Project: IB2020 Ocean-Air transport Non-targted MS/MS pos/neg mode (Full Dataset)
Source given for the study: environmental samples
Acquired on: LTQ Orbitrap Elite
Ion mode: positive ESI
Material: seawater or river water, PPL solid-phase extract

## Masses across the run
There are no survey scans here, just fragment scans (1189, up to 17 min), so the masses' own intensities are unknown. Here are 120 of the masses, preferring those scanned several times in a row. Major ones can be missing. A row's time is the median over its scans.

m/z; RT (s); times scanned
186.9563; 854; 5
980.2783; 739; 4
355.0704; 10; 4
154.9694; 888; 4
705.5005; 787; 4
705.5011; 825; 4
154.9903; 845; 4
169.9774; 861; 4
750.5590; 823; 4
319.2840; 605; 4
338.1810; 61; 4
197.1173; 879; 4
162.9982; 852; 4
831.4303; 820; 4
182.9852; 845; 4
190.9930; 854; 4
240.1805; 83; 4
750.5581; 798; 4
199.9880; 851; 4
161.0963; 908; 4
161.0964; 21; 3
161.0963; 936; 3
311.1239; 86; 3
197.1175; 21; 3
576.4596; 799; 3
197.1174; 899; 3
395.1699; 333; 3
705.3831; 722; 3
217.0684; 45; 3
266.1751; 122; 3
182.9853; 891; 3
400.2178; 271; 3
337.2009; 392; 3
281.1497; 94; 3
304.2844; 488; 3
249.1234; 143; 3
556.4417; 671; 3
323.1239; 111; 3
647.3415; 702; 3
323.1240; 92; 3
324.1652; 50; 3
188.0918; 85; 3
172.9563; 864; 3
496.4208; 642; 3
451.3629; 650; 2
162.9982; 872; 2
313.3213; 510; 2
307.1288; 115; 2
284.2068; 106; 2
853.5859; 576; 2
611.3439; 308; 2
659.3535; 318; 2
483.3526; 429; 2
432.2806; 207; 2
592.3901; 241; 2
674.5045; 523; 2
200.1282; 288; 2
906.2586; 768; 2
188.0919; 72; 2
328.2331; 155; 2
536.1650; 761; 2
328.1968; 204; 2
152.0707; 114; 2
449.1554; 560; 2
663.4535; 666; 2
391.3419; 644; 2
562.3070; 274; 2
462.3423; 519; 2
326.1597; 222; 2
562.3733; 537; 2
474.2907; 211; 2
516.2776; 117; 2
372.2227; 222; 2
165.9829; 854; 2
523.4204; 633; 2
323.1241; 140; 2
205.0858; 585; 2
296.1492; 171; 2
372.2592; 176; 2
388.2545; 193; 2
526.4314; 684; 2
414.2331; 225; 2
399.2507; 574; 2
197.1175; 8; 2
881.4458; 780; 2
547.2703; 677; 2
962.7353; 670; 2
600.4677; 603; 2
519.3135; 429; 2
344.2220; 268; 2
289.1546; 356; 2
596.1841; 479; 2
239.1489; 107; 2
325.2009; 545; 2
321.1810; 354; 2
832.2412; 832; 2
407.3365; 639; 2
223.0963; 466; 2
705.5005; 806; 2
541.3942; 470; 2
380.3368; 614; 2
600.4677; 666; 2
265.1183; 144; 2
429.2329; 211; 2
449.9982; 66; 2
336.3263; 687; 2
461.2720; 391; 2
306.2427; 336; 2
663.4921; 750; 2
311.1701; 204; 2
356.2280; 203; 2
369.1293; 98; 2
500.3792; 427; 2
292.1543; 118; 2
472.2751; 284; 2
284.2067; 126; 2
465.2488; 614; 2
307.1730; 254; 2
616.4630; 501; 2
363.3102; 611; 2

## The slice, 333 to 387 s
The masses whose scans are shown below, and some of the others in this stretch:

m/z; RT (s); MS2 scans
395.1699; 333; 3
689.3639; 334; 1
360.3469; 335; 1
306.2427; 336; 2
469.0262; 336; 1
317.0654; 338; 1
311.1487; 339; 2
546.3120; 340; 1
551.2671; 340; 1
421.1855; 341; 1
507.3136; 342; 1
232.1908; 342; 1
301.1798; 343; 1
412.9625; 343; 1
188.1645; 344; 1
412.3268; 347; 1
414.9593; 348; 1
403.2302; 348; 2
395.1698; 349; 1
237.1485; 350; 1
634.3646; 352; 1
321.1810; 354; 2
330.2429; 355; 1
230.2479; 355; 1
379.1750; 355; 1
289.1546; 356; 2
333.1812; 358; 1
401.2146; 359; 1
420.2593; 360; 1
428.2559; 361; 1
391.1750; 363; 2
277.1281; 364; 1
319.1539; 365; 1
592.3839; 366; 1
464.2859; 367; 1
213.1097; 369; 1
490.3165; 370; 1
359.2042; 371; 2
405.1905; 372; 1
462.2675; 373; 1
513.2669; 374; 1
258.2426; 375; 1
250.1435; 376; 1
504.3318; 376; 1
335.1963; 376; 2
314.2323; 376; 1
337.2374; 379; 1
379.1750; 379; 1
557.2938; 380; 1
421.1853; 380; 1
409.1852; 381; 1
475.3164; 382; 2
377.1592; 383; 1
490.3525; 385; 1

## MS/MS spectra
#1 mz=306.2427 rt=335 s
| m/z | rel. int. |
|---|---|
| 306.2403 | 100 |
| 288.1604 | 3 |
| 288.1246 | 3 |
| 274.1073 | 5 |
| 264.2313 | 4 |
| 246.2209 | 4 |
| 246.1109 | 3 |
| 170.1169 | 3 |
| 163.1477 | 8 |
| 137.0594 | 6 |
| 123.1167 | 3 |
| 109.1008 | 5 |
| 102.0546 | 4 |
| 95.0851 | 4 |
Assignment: Composition C19H32NO2+; not identified further. Estimated probability 0.93.
Peak formulas, by exact mass: 95.0851 C7H11+; 102.0546 C4H8NO2+; 109.1008 C8H13+; 123.1167 C9H15+; 137.0594 C8H9O2+; 163.1477 C12H19+; 170.1169 C9H16NO2+; 246.2209 C17H28N+ loss of C2H4O2; 264.2313 C17H30NO+ loss of C2H2O; 306.2403 precursor

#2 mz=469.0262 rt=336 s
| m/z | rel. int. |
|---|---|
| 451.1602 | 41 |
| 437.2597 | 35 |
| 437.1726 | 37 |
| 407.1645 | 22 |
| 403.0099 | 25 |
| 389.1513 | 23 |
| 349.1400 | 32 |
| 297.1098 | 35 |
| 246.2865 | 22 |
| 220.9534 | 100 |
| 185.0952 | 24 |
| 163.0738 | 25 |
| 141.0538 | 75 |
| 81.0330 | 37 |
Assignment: By mass alone: 141.0538 C7H9O3+, 81.0330 C5H5O+.

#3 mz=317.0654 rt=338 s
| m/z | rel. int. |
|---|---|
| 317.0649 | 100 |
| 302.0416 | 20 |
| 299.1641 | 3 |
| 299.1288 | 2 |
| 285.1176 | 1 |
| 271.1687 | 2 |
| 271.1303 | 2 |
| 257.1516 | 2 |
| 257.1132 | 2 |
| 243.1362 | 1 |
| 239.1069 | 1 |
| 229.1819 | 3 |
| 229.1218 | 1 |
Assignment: Composition C16H13O7+; not identified further. Estimated probability 0.98. Class: Flavonoids. This scan alone may not settle the call.
Peak formulas, by exact mass: 302.0416 C15H10O7+•; 317.0649 precursor

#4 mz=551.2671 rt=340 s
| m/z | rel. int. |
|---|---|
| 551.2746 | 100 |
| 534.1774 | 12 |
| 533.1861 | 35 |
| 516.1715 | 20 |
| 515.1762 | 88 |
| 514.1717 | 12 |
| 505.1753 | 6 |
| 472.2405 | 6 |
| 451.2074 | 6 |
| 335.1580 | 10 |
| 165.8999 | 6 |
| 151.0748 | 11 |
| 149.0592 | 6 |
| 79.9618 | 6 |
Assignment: Composition C23H44NaO13+; not identified further. Another ion of the same compound would help confirm this.

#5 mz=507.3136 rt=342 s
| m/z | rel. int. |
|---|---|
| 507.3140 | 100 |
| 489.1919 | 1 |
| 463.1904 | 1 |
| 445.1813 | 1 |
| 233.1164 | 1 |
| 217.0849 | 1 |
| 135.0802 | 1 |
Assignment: Best ion formula, uncertain: C23H48NaO10+. Another ion of the same compound would help confirm this.

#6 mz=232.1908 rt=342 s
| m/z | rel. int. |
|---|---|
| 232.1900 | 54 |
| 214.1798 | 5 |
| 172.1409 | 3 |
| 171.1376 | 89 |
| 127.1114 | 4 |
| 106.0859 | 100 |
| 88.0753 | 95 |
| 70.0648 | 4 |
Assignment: [M+H]+ of C12H25NO3, probably N,N-bis(2-hydroxyethyl)octanamide, CCCCCCCC(=O)N(CCO)CCO. Estimated probability 0.78.
Candidates for C12H25NO3 [M+H]+, with the chance of each: N,N-bis(2-hydroxyethyl)octanamide, CCCCCCCC(=O)N(CCO)CCO, p=78%; not listed, p=22%
Peak formulas, by exact mass: 70.0648 C4H8N+; 88.0753 C4H10NO+; 106.0859 C4H12NO2+ from *N(CCO)CCO; 171.1376 C10H19O2+ loss of C2H7NO; 214.1798 C12H24NO2+ loss of H2O; 232.1900 precursor

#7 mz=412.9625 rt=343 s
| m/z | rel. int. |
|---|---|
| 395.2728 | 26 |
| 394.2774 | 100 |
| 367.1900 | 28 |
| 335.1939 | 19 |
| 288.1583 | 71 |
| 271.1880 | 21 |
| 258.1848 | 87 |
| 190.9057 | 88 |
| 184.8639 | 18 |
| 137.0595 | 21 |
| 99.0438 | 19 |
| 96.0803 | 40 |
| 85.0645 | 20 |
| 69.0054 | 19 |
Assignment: Reads as inorganic or metal-containing ion. This scan alone may not settle the call. Estimated probability 0.78.

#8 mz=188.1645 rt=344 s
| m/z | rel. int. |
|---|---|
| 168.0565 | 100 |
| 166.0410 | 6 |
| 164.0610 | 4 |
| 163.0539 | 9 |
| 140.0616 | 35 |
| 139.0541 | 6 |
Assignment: Composition C10H22NO2+; not identified further. This scan alone may not settle the call.

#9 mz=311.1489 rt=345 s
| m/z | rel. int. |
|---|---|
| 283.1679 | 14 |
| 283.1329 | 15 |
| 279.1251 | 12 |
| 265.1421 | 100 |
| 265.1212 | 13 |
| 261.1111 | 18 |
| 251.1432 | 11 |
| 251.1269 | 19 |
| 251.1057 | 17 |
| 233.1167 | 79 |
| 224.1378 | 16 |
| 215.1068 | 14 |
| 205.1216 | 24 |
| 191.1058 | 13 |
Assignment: C16H23O6+; most likely C16H22O6 as [M+H]+. No structure assigned. Estimated probability 0.91.
Peak formulas, by exact mass: 191.1058 C12H15O2+; 205.1216 C13H17O2+; 215.1068 C14H15O2+; 233.1167 C14H17O3+ loss of C2H6O3; 251.1269 C14H19O4+ loss of C2H4O2; 261.1111 C15H17O4+; 265.1421 C15H21O4+ loss of CH2O2

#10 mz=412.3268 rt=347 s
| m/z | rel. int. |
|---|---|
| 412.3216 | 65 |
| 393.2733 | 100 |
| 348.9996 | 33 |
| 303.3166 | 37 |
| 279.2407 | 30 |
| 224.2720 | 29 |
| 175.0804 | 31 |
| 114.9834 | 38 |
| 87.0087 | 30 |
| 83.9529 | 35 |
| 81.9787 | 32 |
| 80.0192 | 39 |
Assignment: Composition C20H46NO7+; not identified further. This scan alone may not settle the call.

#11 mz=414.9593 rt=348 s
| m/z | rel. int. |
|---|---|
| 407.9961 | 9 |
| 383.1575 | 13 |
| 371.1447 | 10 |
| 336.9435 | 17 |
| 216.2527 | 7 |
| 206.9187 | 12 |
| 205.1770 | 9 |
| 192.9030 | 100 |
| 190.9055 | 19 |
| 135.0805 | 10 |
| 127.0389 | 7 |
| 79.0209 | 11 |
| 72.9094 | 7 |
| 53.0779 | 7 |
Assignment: Reads as inorganic or metal-containing ion. This scan alone may not settle the call. Estimated probability 0.78.

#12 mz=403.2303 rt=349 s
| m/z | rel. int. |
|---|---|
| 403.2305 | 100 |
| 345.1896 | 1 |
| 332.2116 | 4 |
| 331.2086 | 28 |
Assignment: C18H36NaO8+; most likely C18H36O8 as [M+Na]+. No structure assigned. Estimated probability 0.98.
Candidates for C18H36O8 [M+Na]+, with the chance of each: CCC(C)COCCOCCOCCOCCOCCOCCC(=O)O, p=29%; CC(O)COC(C)COC(C)COC(C)COC(C)COCCC(=O)O, p=17%; CCCCCOCCOCCOCCOCCOCCOCCC(=O)O, p=11%; not listed, p=43%
Peak formulas, by exact mass: 331.2086 C15H32NaO6+ loss of C3H4O2; 403.2305 precursor

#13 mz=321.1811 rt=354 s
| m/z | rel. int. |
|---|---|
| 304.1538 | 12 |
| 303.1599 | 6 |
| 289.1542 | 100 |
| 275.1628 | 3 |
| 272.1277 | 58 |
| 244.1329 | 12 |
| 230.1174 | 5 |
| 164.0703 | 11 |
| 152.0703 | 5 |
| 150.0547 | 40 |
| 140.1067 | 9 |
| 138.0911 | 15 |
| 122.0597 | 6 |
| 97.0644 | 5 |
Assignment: Composition C17H25N2O4+; not identified further. Estimated probability 0.99.
Peak formulas, by exact mass: 97.0644 C6H9O+; 122.0597 C7H8NO+; 138.0911 C8H12NO+; 140.1067 C8H14NO+; 150.0547 C8H8NO2+; 152.0703 C8H10NO2+; 164.0703 C9H10NO2+; 230.1174 C14H16NO2+ loss of C3H9NO2; 244.1329 C15H18NO2+ loss of C2H7NO2; 272.1277 C16H18NO3+; 289.1542 C16H21N2O3+ loss of CH4O; 304.1538 C17H22NO4+ loss of NH3

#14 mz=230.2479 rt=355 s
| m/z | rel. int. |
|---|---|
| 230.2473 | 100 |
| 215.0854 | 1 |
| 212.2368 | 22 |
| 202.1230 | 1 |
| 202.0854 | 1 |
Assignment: C14H32NO+; most likely C14H31NO as [M+H]+. No structure assigned. Estimated probability 0.81.
Candidates for C14H31NO [M+H]+, with the chance of each: 14-aminotetradecan-1-ol, NCCCCCCCCCCCCCCO, p=28%; 12-(dimethylamino)dodecan-6-ol, CCCCCC(O)CCCCCCN(C)C, p=13%; not listed, p=59%
Peak formulas, by exact mass: 212.2368 C14H30N+ loss of H2O; 230.2473 precursor

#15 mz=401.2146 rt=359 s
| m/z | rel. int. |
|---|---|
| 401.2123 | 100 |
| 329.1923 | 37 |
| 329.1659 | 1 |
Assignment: Composition C18H34NaO8+; not identified further. This scan alone may not settle the call. Estimated probability 0.94.
Candidates for C18H34O8 [M+Na]+, with the chance of each: CCCCCCC(=O)OCCOCCOCCOCCOCCC(=O)O, p=15%; C=CC(=O)OCCOCCOCCOCCOCCOCCOC(C)C, p=4%; not listed, p=81%
Peak formulas, by exact mass: 329.1923 C15H30NaO6+ loss of C3H4O2; 401.2123 precursor

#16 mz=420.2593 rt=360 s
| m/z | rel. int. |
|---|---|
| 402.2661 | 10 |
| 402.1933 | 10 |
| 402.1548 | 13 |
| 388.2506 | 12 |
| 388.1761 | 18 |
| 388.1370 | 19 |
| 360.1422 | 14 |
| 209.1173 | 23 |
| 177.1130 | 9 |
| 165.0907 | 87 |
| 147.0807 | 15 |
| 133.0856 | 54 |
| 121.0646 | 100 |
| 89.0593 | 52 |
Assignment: [M+NH4]+ of C20H34O8, probably OCCOCCOCCOCCOCCOCCOCCOc1ccccc1. This scan alone may not settle the call. Estimated probability 0.71.
Candidates for C20H34O8 [M+NH4]+, with the chance of each: OCCOCCOCCOCCOCCOCCOCCOc1ccccc1, p=71%; not listed, p=29%
Peak formulas, by exact mass: 89.0593 C4H9O2+ from *CCOCCO; 121.0646 C8H9O+ from *CCOc1ccccc1; 133.0856 C6H13O3+ from *CCOCCOCCO; 147.0807 C10H11O+; 165.0907 C10H13O2+ from *CCOCCOc1ccccc1; 209.1173 C12H17O3+ from *CCOCCOCCOc1ccccc1

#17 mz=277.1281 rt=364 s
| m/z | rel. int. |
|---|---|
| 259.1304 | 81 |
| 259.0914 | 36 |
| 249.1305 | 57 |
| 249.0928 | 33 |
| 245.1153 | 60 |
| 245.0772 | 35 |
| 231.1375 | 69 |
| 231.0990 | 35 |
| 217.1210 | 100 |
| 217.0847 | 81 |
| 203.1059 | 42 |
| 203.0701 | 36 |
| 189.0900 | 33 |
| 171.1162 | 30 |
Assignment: Best ion formula, uncertain: C12H21O7+. This scan alone may not settle the call.

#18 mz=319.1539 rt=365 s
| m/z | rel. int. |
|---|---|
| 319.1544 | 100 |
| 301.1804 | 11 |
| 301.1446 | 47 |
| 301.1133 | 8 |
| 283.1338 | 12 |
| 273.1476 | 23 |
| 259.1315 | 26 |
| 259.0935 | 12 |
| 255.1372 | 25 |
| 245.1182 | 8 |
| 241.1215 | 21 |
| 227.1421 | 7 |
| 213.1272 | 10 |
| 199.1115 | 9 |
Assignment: C18H23O5+; most likely C18H22O5 as [M+H]+. No structure assigned. Estimated probability 0.88.
Peak formulas, by exact mass: 199.1115 C14H15O+; 213.1272 C15H17O+; 227.1421 C16H19O+ loss of C2H4O4; 241.1215 C16H17O2+ loss of C2H6O3; 255.1372 C17H19O2+ loss of CH2O2 + H2O; 259.1315 C16H19O3+ loss of C2H4O2; 273.1476 C17H21O3+ loss of CH2O2; 319.1544 precursor

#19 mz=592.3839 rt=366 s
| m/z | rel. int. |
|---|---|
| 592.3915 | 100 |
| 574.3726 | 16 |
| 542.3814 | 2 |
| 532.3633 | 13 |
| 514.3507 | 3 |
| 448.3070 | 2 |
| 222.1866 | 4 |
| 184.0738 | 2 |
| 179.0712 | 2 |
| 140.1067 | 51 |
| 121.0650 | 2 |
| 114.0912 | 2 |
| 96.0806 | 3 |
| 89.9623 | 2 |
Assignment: Losses from the precursor: H2O to 574.3726. By mass alone: 140.1067 C8H14NO+.

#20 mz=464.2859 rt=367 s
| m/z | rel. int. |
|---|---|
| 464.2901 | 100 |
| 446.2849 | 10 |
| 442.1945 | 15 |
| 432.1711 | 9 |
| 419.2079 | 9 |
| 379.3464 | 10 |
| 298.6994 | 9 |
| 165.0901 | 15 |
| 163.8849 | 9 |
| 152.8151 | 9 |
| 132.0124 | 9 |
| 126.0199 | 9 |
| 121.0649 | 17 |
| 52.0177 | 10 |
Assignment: Composition C22H42NO9+; not identified further. This scan alone may not settle the call.

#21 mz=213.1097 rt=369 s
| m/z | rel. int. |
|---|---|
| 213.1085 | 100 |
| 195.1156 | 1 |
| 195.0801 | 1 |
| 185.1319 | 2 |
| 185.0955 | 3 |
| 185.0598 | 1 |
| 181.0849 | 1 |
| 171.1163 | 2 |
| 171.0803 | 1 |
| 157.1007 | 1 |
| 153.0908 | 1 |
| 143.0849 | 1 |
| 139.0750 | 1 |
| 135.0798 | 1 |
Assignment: Composition C9H18NaO4+; not identified further. Another ion of the same compound would help confirm this.

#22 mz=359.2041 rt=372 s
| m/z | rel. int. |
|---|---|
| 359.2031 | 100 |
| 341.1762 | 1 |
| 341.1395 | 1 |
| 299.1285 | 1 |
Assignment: Best ion formula, uncertain: C14H27N6O5+. This scan alone may not settle the call.

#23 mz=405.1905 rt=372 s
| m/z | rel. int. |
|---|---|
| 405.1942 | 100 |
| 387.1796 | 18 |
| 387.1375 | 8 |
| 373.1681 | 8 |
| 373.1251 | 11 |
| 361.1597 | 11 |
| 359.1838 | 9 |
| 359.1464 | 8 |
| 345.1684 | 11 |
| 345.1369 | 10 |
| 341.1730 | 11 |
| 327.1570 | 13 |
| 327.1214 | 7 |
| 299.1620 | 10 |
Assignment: Losses from the precursor: H2O to 387.1796, CH2O2 to 359.1838, C2H4O2 to 345.1684, CH2O2 + H2O to 341.1730.

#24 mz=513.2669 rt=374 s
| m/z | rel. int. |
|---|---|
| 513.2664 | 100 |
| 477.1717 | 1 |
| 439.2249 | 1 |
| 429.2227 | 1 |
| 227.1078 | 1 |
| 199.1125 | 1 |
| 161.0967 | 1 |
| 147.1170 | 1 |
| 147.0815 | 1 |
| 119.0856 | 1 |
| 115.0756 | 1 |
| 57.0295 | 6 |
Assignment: Composition C24H42NaO10+; not identified further. Another ion of the same compound would help confirm this.

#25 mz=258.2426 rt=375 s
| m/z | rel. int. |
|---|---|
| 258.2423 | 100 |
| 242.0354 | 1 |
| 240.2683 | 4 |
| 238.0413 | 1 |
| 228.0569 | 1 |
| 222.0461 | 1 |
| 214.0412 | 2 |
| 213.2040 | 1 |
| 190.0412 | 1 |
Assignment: Best ion formula, uncertain: C15H32NO2+. This scan alone may not settle the call.

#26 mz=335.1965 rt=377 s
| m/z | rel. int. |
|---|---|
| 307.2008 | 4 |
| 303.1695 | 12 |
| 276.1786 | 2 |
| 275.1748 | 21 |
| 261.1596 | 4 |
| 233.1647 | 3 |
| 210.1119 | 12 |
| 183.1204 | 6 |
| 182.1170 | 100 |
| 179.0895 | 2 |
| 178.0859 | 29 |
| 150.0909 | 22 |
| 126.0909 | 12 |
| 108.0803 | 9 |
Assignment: C18H27N2O4+; most likely C18H26N2O4 as [M+H]+. No structure assigned. Estimated probability 0.85.
Peak formulas, by exact mass: 108.0803 C7H10N+; 126.0909 C7H12NO+; 150.0909 C9H12NO+; 178.0859 C10H12NO2+; 182.1170 C10H16NO2+; 210.1119 C11H16NO3+; 261.1596 C15H21N2O2+ loss of C3H6O2; 275.1748 C16H23N2O2+ loss of C2H4O2; 303.1695 C17H23N2O3+ loss of CH4O; 307.2008 C17H27N2O3+ loss of CO

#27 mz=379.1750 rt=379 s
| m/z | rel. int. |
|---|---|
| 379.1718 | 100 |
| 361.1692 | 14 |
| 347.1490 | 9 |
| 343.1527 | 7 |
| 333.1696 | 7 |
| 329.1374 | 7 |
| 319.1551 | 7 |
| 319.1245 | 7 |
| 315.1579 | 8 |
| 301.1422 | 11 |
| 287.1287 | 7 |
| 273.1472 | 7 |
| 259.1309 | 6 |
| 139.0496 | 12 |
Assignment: Composition C20H27O7+; not identified further.

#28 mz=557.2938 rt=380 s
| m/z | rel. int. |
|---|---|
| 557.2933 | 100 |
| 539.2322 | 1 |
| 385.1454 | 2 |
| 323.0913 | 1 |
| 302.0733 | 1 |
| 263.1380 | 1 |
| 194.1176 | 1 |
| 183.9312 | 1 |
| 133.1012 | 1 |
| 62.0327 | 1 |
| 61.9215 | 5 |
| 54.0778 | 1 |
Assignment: Best ion formula, uncertain: C26H46NaO11+. Another ion of the same compound would help confirm this.

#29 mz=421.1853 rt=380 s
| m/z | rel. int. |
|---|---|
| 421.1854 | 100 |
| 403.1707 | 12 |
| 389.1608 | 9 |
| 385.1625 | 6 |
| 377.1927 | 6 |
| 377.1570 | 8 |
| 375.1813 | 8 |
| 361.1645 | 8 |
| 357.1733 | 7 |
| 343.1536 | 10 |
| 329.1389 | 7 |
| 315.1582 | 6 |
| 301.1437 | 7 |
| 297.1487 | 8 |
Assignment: C22H29O8+; most likely C22H28O8 as [M+H]+. No structure assigned.

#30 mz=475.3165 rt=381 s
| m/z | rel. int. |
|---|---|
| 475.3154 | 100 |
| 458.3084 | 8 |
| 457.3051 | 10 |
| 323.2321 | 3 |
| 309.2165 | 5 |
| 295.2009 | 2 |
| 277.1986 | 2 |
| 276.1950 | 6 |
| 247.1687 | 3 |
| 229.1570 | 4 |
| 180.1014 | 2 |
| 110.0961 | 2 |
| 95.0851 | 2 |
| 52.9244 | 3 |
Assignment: Composition C27H43N2O5+; not identified further. Estimated probability 0.95.
Peak formulas, by exact mass: 95.0851 C7H11+; 110.0961 C7H12N+; 180.1014 C10H14NO2+; 229.1570 C16H21O+; 247.1687 C16H23O2+; 276.1950 C17H26NO2+; 295.2009 C16H27N2O3+; 309.2165 C17H29N2O3+; 323.2321 C18H31N2O3+; 457.3051 C27H41N2O4+ loss of H2O; 475.3154 precursor

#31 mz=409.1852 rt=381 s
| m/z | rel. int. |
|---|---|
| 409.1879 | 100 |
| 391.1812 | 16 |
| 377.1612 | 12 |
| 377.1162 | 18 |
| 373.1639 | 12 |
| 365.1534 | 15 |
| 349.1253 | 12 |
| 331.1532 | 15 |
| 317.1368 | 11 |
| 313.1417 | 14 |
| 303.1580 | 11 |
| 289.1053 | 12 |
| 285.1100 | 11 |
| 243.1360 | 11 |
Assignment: Best ion formula, uncertain: C21H29O8+. Estimated probability 0.81.
Peak formulas, by exact mass: 289.1053 C16H17O5+; 303.1580 C18H23O4+; 313.1417 C19H21O4+; 317.1368 C18H21O5+ loss of C3H8O3; 331.1532 C19H23O5+ loss of C2H6O3; 373.1639 C21H25O6+ loss of 2 H2O; 409.1879 precursor

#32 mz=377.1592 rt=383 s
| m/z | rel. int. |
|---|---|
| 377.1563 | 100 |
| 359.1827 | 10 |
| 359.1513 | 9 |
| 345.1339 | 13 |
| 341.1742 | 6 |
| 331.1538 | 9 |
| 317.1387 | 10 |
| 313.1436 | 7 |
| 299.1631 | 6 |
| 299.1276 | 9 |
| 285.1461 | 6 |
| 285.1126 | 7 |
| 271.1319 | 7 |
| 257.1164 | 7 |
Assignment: Composition C20H25O7+; not identified further. Estimated probability 1.00.
Peak formulas, by exact mass: 257.1164 C16H17O3+; 271.1319 C17H19O3+; 299.1276 C18H19O4+ loss of C2H6O3; 299.1631 C19H23O3+ loss of CH2O4; 331.1538 C19H23O5+ loss of CH2O2; 377.1563 precursor

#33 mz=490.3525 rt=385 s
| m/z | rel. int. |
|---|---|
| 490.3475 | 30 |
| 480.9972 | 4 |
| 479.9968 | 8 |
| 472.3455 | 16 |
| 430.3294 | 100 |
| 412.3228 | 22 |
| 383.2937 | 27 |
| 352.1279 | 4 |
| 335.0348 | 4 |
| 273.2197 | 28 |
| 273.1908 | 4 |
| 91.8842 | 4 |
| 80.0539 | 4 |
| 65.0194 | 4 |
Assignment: Best ion formula, uncertain: C29H48NO5+. This scan alone may not settle the call. Estimated probability 0.83.
Peak formulas, by exact mass: 273.2197 C19H29O+; 383.2937 C26H39O2+; 430.3294 C27H44NO3+ loss of C2H4O2; 490.3475 precursor

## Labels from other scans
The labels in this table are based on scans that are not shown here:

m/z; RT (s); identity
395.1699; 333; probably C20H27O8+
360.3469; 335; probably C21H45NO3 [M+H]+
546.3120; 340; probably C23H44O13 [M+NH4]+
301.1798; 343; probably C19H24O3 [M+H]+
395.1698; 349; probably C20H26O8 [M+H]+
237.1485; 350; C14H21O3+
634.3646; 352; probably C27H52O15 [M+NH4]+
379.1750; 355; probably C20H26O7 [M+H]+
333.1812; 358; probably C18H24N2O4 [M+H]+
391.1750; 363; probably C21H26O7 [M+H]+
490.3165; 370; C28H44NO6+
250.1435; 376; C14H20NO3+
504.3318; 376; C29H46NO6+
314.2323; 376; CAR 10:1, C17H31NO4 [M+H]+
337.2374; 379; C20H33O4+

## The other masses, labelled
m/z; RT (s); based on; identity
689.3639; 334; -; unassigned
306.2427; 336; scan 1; C19H32NO2+
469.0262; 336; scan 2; unassigned
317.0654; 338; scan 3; probably C16H13O7+
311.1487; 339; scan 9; probably C16H22O6 [M+H]+
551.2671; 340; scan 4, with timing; probably [M+Na]+ of the molecule that gives 546.3120 (C23H44O13)
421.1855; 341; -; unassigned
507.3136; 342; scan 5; tentatively C23H48NaO10+
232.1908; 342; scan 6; likely N,N-bis(2-hydroxyethyl)octanamide, C12H25NO3 [M+H]+, usually a lab contaminant
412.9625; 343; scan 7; probably an inorganic or metal-containing ion
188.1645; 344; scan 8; probably C10H22NO2+
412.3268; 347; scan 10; probably C20H46NO7+
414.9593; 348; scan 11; probably an inorganic or metal-containing ion
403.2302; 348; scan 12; probably C18H36O8 [M+Na]+
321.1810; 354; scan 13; C17H25N2O4+
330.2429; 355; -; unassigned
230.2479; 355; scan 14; probably C14H31NO [M+H]+
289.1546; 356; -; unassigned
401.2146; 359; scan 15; probably C18H34NaO8+
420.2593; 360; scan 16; likely OCCOCCOCCOCCOCCOCCOCCOc1ccccc1, C20H34O8 [M+NH4]+, usually a lab contaminant
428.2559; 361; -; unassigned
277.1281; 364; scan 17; tentatively C12H21O7+
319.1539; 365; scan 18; probably C18H22O5 [M+H]+
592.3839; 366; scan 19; unassigned
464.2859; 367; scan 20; probably C22H42NO9+
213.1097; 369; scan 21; probably C9H18NaO4+
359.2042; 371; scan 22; tentatively C14H27N6O5+
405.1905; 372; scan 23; unassigned
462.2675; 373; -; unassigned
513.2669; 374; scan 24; probably C24H42NaO10+
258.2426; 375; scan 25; tentatively C15H32NO2+
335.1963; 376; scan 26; probably C18H26N2O4 [M+H]+
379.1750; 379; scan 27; probably C20H27O7+
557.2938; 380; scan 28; tentatively C26H46NaO11+
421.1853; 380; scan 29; probably C22H28O8 [M+H]+
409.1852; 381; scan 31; tentatively C21H29O8+
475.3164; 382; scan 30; C27H43N2O5+
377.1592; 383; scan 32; C20H25O7+
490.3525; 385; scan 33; tentatively C29H48NO5+

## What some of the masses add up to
- At 340 s, 2 masses probably come from one molecule, C23H44O13: 546.3120 [M+NH4]+ and 551.2671 [M+Na]+.